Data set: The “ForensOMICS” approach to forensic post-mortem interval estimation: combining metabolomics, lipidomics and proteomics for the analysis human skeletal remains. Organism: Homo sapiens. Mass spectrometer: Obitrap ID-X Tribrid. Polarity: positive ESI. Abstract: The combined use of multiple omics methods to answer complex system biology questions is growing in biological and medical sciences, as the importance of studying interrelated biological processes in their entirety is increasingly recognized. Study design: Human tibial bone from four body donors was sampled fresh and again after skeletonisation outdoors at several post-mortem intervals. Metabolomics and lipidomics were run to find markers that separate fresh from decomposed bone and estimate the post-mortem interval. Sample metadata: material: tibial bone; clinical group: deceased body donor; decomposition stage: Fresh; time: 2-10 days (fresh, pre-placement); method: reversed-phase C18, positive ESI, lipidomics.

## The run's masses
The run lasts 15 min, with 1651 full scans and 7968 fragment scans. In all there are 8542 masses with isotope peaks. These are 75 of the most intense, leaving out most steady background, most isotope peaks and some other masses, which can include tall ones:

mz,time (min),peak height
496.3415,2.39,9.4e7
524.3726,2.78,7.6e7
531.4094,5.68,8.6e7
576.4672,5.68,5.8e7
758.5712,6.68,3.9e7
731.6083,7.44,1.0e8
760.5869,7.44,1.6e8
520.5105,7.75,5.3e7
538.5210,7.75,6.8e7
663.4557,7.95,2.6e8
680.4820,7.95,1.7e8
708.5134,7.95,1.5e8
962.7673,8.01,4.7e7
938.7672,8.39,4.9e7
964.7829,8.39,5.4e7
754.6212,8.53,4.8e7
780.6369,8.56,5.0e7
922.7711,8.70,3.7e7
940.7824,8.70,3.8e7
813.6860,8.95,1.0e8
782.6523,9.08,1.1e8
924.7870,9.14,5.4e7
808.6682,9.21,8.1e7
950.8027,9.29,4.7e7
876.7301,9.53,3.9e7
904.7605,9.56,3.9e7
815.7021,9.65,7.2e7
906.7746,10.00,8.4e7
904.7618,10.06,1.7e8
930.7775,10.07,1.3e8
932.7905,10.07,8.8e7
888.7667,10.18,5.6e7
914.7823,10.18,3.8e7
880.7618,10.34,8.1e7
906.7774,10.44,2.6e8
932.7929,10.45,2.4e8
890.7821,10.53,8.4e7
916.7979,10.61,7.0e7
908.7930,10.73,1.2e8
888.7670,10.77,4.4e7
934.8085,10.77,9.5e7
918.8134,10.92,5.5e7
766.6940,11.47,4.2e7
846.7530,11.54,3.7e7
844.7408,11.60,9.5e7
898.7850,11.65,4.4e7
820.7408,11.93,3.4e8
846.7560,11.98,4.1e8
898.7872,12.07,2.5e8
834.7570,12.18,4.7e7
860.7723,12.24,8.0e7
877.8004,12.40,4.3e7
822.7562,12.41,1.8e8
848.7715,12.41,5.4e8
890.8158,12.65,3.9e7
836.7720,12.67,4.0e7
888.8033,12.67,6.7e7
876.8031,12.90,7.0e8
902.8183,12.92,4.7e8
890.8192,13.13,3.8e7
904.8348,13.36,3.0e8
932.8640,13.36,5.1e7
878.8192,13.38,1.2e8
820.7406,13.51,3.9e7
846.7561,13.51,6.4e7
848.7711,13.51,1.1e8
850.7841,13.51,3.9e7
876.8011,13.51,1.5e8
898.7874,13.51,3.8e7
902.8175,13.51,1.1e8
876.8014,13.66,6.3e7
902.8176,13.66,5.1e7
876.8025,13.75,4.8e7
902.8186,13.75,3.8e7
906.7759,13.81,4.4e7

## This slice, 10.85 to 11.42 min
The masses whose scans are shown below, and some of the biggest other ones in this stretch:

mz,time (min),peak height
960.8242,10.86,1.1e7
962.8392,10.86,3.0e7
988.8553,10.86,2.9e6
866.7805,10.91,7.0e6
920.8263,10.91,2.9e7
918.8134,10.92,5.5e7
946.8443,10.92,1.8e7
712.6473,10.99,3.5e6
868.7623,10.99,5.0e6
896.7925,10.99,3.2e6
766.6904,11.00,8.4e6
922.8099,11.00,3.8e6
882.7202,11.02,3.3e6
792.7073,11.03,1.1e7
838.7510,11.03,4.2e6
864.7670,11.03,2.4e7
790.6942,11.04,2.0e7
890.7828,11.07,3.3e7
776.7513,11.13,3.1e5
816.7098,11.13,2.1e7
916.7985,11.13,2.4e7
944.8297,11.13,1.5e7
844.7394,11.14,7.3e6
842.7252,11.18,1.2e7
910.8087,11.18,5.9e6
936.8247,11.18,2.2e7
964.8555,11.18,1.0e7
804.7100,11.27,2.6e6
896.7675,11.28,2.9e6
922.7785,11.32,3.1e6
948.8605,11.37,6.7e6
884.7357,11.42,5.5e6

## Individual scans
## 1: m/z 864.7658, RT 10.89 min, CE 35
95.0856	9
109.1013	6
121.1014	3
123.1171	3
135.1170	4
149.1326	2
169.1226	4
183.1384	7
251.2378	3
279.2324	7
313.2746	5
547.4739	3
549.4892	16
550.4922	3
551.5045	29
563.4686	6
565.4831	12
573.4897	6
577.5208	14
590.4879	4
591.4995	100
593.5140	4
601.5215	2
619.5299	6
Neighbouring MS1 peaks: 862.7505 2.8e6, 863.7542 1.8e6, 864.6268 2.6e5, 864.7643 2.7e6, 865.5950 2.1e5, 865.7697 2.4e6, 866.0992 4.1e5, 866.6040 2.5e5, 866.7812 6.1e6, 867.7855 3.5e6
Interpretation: C53H98O7, [M+NH4]+: TG 50:2;O or an isomer (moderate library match). Sum composition; the individual chains are not resolved. Class: triacylglycerol.
Peaks:
  m/z 593.5140 C37H69O5+
  m/z 591.4995 C37H67O5+
  m/z 563.4686 C35H63O5+
  m/z 551.5045 C35H67O4+
  m/z 549.4892 C35H65O4+
  m/z 547.4739 C35H63O4+
  m/z 279.2324 C18H31O2+
  m/z 251.2378 C17H31O+
  m/z 183.1384 C11H19O2+
  m/z 149.1326 C11H17+
  m/z 109.1013 C8H13+

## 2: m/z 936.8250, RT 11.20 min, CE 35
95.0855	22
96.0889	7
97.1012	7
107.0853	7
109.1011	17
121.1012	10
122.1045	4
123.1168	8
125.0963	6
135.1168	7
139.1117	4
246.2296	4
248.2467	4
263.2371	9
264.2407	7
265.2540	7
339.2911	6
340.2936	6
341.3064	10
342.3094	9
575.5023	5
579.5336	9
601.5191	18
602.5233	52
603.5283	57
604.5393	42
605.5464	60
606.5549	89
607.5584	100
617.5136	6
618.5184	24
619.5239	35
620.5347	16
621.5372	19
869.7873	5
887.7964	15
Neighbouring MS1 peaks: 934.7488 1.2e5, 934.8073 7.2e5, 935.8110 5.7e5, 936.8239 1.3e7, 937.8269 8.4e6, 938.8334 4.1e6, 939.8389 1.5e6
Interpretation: Tentative composition C57H110NO8+.

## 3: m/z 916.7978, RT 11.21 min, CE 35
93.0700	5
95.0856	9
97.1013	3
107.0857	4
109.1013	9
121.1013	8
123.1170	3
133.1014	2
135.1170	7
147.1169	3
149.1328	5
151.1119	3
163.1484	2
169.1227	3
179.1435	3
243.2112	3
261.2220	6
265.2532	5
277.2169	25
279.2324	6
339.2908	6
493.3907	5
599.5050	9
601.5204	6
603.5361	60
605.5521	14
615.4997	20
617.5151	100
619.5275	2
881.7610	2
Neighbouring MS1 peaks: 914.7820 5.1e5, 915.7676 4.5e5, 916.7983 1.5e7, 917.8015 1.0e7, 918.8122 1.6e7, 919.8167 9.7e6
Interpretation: Tentative composition C57H106NO7+.
Peaks:
  m/z 617.5151 C39H69O5+
  m/z 615.4997 C39H67O5+
  m/z 605.5521 C39H73O4+
  m/z 603.5361 C39H71O4+
  m/z 601.5204 C39H69O4+
  m/z 599.5050 C39H67O4+
  m/z 493.3907 C30H53O5+
  m/z 339.2908 C21H39O3+
  m/z 279.2324 C18H31O2+
  m/z 277.2169 C18H29O2+
  m/z 265.2532 C18H33O+
  m/z 261.2220 C18H29O+
  m/z 149.1328 C11H17+
  m/z 109.1013 C8H13+
  m/z 107.0857 C8H11+
  m/z 95.0856 C7H11+
  m/z 93.0700 C7H9+

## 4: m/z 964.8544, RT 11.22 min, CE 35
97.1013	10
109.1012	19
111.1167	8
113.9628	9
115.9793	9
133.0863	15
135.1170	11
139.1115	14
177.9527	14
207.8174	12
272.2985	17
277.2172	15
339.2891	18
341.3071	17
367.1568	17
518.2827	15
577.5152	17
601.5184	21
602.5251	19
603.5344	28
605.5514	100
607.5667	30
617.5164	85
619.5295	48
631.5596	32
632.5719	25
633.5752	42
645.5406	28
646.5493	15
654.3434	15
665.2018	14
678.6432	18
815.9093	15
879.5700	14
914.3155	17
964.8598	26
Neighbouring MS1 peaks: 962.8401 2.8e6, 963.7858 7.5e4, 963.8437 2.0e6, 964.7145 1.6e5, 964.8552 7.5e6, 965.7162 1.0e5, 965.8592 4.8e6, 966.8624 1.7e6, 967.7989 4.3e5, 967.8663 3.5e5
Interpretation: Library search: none. Formula: undetermined. Fragments with one fitting formula: 133.0863 C6H13O3+, 111.1167 C8H15+, 109.1012 C8H13+, 97.1013 C7H13+. Commonly read as 133.0863 (polyethylene glycol unit), though other structures fit.

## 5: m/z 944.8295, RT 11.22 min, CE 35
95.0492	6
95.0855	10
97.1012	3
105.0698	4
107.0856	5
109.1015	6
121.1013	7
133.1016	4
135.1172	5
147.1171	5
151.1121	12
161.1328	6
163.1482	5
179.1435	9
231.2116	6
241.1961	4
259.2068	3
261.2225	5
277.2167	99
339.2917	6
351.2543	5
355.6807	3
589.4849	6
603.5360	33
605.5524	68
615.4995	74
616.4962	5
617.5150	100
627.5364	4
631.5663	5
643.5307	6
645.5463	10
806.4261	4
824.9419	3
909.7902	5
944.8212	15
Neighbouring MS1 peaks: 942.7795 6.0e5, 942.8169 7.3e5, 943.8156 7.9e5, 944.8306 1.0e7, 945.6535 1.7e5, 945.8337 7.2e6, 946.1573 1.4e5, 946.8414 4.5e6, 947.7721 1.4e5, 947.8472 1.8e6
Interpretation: Tentative composition C59H110NO7+.
Peaks:
  m/z 944.8212 precursor
  m/z 909.7902 C59H105O6+ (H2O + NH3 lost)
  m/z 645.5463 C41H73O5+
  m/z 643.5307 C41H71O5+
  m/z 631.5663 C41H75O4+
  m/z 617.5150 C39H69O5+
  m/z 616.4962 C38H66NO5+
  m/z 615.4995 C39H67O5+
  m/z 605.5524 C39H73O4+
  m/z 603.5360 C39H71O4+
  m/z 589.4849 C37H65O5+
  m/z 351.2543 C21H35O4+
  m/z 277.2167 C18H29O2+
  m/z 261.2225 C18H29O+
  m/z 241.1961 C18H25+
  m/z 231.2116 C17H27+
  m/z 179.1435 C12H19O+
  m/z 163.1482 C12H19+
  m/z 161.1328 C12H17+
  m/z 151.1121 C10H15O+
  m/z 147.1171 C11H15+
  m/z 133.1016 C10H13+
  m/z 109.1015 C8H13+
  m/z 107.0856 C8H11+
  m/z 95.0855 C7H11+
  m/z 95.0492 C6H7O+

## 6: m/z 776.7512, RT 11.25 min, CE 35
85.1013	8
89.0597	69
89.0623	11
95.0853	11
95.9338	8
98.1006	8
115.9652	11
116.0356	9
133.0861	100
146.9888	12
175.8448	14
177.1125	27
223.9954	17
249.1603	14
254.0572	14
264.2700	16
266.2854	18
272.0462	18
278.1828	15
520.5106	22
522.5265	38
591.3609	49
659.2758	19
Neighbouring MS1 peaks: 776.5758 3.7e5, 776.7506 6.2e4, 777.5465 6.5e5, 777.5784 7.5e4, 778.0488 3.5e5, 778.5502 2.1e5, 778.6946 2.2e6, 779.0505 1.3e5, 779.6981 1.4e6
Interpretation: Ion C50H98NO4+, likely [M+H]+ of C50H97NO4; structure open. A better scan would help confirm this. The spectrum may be mixed.
Candidates for C50H97NO4 [M+H]+, with the chance of each:
  CCCCCCCCCCCCCC=CC(O)C(COC(=O)CCCCCCCCCCCCCCC)NC(=O)CCCCCCCCCCCCCCC: 43%
  CCCCCCCCCCCCCC=CC(O)C(CO)N(C(=O)CCCCCCCCCCCCCCC)C(=O)CCCCCCCCCCCCCCC: 3%
  not listed: 54%
Peaks:
  m/z 522.5265 C34H68NO2+
  m/z 520.5106 C34H66NO2+
  m/z 266.2854 C18H36N+
  m/z 95.0853 C7H11+
  m/z 85.1013 C6H13+

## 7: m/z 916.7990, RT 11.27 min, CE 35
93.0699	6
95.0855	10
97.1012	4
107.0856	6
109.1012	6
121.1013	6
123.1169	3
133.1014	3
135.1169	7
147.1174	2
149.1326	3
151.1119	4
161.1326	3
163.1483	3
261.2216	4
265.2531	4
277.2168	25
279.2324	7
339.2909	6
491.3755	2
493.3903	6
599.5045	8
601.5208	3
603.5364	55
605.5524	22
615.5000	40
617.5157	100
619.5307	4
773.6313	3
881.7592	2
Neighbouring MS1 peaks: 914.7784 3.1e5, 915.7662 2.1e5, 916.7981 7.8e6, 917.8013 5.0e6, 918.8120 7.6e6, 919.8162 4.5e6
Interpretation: Tentative composition C57H106NO7+.
Peaks:
  m/z 617.5157 C39H69O5+
  m/z 615.5000 C39H67O5+
  m/z 605.5524 C39H73O4+
  m/z 603.5364 C39H71O4+
  m/z 599.5045 C39H67O4+
  m/z 493.3903 C30H53O5+
  m/z 339.2909 C21H39O3+
  m/z 279.2324 C18H31O2+
  m/z 277.2168 C18H29O2+
  m/z 109.1012 C8H13+
  m/z 107.0856 C8H11+
  m/z 97.1012 C7H13+
  m/z 95.0855 C7H11+
  m/z 93.0699 C7H9+

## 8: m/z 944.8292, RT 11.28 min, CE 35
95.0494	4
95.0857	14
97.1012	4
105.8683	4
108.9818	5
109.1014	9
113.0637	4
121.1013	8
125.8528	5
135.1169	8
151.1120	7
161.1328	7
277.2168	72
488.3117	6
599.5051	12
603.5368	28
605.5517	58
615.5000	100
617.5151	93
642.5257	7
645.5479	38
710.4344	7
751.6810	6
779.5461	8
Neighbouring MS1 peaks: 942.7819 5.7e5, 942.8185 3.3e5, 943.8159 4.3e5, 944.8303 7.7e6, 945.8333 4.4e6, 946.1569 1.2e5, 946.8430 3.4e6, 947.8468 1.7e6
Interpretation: Tentative composition C59H110NO7+.
Peaks:
  m/z 751.6810 C47H91O6+ (C12H19NO lost)
  m/z 645.5479 C41H73O5+
  m/z 617.5151 C39H69O5+
  m/z 615.5000 C39H67O5+
  m/z 605.5517 C39H73O4+
  m/z 603.5368 C39H71O4+
  m/z 599.5051 C39H67O4+
  m/z 277.2168 C18H29O2+
  m/z 161.1328 C12H17+
  m/z 151.1120 C10H15O+
  m/z 109.1014 C8H13+
  m/z 97.1012 C7H13+
  m/z 95.0857 C7H11+
  m/z 95.0494 C6H7O+

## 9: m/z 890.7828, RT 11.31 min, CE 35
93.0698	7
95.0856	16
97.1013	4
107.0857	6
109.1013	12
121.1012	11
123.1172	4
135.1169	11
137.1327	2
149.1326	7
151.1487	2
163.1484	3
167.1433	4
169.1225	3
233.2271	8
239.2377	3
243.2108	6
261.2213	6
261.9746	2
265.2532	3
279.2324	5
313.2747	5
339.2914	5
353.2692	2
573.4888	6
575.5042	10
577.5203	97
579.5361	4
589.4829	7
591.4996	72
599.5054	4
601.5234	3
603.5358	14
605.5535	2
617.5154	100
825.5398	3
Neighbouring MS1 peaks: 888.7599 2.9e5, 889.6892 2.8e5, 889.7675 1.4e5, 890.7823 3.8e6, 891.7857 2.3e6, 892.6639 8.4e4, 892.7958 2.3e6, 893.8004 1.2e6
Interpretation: C55H100O7, [M+NH4]+: TG 52:3;O or an isomer (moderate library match). Sum composition; the individual chains are not resolved.
Peaks:
  m/z 617.5154 C39H69O5+
  m/z 603.5358 C39H71O4+
  m/z 591.4996 C37H67O5+
  m/z 577.5203 C37H69O4+
  m/z 575.5042 C37H67O4+
  m/z 573.4888 C37H65O4+
  m/z 353.2692 C21H37O4+
  m/z 313.2747 C19H37O3+
  m/z 279.2324 C18H31O2+
  m/z 265.2532 C18H33O+
  m/z 261.2213 C18H29O+
  m/z 243.2108 C18H27+
  m/z 239.2377 C16H31O+
  m/z 109.1013 C8H13+
  m/z 95.0856 C7H11+

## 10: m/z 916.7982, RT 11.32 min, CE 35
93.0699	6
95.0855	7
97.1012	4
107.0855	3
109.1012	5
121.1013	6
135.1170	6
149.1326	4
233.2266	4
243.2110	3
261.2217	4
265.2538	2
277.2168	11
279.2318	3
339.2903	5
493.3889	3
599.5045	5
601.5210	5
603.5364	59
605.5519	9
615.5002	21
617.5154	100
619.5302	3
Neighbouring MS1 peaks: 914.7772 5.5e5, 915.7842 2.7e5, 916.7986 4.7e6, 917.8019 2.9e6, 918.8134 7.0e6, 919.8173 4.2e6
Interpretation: Tentative composition C57H106NO7+.
Peaks:
  m/z 617.5154 C39H69O5+
  m/z 615.5002 C39H67O5+
  m/z 605.5519 C39H73O4+
  m/z 603.5364 C39H71O4+
  m/z 601.5210 C39H69O4+
  m/z 599.5045 C39H67O4+
  m/z 339.2903 C21H39O3+
  m/z 277.2168 C18H29O2+
  m/z 109.1012 C8H13+
  m/z 97.1012 C7H13+
  m/z 95.0855 C7H11+
  m/z 93.0699 C7H9+

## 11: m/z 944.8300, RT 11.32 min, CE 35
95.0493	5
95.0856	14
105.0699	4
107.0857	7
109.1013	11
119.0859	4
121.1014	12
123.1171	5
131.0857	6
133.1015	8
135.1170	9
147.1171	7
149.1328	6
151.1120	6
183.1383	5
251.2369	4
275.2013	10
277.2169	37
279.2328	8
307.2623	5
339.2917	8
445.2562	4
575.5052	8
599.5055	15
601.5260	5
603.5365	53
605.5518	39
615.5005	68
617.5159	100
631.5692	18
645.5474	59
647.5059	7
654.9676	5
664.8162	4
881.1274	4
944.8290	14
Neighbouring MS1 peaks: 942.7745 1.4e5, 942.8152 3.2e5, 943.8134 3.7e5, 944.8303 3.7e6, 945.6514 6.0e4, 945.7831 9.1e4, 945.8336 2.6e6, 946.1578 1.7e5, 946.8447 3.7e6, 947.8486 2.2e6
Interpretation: Tentative composition C59H110NO7+.
Peaks:
  m/z 944.8290 precursor
  m/z 645.5474 C41H73O5+
  m/z 631.5692 C41H75O4+
  m/z 617.5159 C39H69O5+
  m/z 615.5005 C39H67O5+
  m/z 605.5518 C39H73O4+
  m/z 603.5365 C39H71O4+
  m/z 599.5055 C39H67O4+
  m/z 575.5052 C37H67O4+
  m/z 307.2623 C20H35O2+
  m/z 279.2328 C18H31O2+
  m/z 277.2169 C18H29O2+
  m/z 275.2013 C18H27O2+
  m/z 251.2369 C17H31O+
  m/z 183.1383 C11H19O2+
  m/z 151.1120 C10H15O+
  m/z 149.1328 C11H17+
  m/z 147.1171 C11H15+
  m/z 133.1015 C10H13+
  m/z 131.0857 C10H11+
  m/z 123.1171 C9H15+
  m/z 119.0859 C9H11+
  m/z 109.1013 C8H13+
  m/z 107.0857 C8H11+
  m/z 105.0699 C8H9+
  m/z 95.0856 C7H11+
  m/z 95.0493 C6H7O+

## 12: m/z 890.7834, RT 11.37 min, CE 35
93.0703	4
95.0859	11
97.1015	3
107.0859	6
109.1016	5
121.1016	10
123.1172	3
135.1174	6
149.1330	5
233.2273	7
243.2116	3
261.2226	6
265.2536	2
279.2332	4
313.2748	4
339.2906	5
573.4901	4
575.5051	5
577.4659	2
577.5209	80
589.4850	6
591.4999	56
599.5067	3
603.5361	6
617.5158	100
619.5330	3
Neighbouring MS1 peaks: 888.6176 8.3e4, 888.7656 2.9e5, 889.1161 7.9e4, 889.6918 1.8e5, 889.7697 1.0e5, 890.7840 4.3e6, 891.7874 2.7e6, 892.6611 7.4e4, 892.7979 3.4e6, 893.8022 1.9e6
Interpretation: Ion C55H104NO7+, likely [M+NH4]+ of C55H100O7; structure open. Class: Glycerolipids.
Peaks:
  m/z 617.5158 C39H69O5+
  m/z 603.5361 C39H71O4+
  m/z 591.4999 C37H67O5+
  m/z 589.4850 C37H65O5+
  m/z 577.5209 C37H69O4+
  m/z 575.5051 C37H67O4+
  m/z 339.2906 C21H39O3+
  m/z 313.2748 C19H37O3+
  m/z 261.2226 C18H29O+
  m/z 233.2273 C17H29+
  m/z 149.1330 C11H17+
  m/z 109.1016 C8H13+
  m/z 107.0859 C8H11+
  m/z 95.0859 C7H11+

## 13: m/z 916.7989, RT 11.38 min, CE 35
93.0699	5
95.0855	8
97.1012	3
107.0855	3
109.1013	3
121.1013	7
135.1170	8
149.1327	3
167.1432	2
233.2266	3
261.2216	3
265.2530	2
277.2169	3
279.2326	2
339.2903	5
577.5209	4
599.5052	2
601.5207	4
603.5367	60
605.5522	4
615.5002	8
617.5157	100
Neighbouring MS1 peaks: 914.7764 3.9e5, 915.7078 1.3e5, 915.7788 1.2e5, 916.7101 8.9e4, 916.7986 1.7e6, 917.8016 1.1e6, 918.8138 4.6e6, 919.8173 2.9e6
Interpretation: Tentative composition C57H106NO7+.
Peaks:
  m/z 617.5157 C39H69O5+
  m/z 615.5002 C39H67O5+
  m/z 603.5367 C39H71O4+
  m/z 601.5207 C39H69O4+
  m/z 339.2903 C21H39O3+
  m/z 95.0855 C7H11+
  m/z 93.0699 C7H9+

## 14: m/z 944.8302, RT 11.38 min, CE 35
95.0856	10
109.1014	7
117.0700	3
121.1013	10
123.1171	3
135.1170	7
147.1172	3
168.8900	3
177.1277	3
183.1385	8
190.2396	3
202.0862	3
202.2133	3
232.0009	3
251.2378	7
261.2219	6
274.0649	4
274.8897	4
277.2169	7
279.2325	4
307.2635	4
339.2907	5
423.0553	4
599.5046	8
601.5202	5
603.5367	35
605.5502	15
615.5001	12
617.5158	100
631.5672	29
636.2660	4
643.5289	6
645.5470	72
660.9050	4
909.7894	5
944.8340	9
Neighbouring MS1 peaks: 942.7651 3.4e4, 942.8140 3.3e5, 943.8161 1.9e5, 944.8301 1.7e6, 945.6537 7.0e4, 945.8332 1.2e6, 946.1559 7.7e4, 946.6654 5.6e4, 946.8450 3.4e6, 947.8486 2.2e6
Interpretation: Tentative composition C59H110NO7+.
Peaks:
  m/z 944.8340 precursor
  m/z 909.7894 C59H105O6+ (H2O + NH3 lost)
  m/z 645.5470 C41H73O5+
  m/z 643.5289 C41H71O5+
  m/z 631.5672 C41H75O4+
  m/z 617.5158 C39H69O5+
  m/z 615.5001 C39H67O5+
  m/z 605.5502 C39H73O4+
  m/z 603.5367 C39H71O4+
  m/z 601.5202 C39H69O4+
  m/z 599.5046 C39H67O4+
  m/z 339.2907 C21H39O3+
  m/z 307.2635 C20H35O2+
  m/z 277.2169 C18H29O2+
  m/z 261.2219 C18H29O+
  m/z 251.2378 C17H31O+
  m/z 183.1385 C11H19O2+
  m/z 109.1014 C8H13+
  m/z 95.0856 C7H11+

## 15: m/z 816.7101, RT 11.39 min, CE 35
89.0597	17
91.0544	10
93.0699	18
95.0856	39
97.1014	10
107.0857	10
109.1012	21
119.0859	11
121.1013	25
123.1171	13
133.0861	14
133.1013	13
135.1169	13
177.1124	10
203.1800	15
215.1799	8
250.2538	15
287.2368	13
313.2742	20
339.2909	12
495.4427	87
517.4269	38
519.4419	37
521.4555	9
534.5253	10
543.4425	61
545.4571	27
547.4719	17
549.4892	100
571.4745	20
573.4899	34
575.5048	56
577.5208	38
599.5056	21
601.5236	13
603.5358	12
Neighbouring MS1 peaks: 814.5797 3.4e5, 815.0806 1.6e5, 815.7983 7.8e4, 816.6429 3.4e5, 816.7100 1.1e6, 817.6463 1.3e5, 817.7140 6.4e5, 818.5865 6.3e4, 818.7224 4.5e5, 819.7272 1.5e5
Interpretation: [M+NH4]+ of TG 48:4, C51H90O6 (rule-based lipid annotation). Sum composition; the individual chains are not resolved.
Peaks:
  m/z 603.5358 C39H71O4+
  m/z 599.5056 C39H67O4+
  m/z 577.5208 C37H69O4+
  m/z 575.5048 C37H67O4+
  m/z 573.4899 C37H65O4+
  m/z 571.4745 C37H63O4+
  m/z 549.4892 C35H65O4+
  m/z 547.4719 C35H63O4+
  m/z 545.4571 C35H61O4+
  m/z 543.4425 C35H59O4+
  m/z 534.5253 C35H68NO2+
  m/z 521.4555 C33H61O4+
  m/z 519.4419 C33H59O4+
  m/z 517.4269 C33H57O4+
  m/z 495.4427 C31H59O4+
  m/z 339.2909 C21H39O3+
  m/z 313.2742 C19H37O3+
  m/z 287.2368 C20H31O+
  m/z 250.2538 C17H32N+
  m/z 215.1799 C16H23+
  m/z 203.1800 C15H23+
  m/z 133.1013 C10H13+
  m/z 123.1171 C9H15+
  m/z 119.0859 C9H11+
  m/z 109.1012 C8H13+
  m/z 107.0857 C8H11+
  m/z 97.1014 C7H13+
  m/z 95.0856 C7H11+
  m/z 93.0699 C7H9+
  m/z 91.0544 C7H7+

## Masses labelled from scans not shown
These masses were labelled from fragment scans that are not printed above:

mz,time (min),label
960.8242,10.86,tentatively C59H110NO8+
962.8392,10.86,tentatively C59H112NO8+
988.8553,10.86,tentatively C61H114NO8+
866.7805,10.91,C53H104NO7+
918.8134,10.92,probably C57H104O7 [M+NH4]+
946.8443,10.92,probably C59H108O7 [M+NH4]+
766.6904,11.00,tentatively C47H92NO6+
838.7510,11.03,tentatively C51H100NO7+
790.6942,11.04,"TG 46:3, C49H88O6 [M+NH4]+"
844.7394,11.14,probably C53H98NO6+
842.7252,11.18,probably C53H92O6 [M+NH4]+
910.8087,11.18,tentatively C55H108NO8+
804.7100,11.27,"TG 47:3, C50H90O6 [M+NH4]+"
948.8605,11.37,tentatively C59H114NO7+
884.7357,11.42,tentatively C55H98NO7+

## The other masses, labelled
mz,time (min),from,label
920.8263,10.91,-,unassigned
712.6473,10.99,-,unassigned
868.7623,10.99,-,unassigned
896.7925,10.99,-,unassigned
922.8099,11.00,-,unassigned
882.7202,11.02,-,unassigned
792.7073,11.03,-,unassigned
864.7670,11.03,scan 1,"tentatively TG 50:2;O or an isomer, C53H98O7 [M+NH4]+"
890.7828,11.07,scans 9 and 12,"tentatively TG 52:3;O or an isomer, C55H100O7 [M+NH4]+"
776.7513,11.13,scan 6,probably C50H97NO4 [M+H]+ (the spectrum may be mixed)
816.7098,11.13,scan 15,"TG 48:4, C51H90O6 [M+NH4]+"
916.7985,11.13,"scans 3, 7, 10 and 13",tentatively C57H106NO7+
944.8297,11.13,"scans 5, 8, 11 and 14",tentatively C59H110NO7+
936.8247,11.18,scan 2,tentatively C57H110NO8+
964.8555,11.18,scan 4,unassigned
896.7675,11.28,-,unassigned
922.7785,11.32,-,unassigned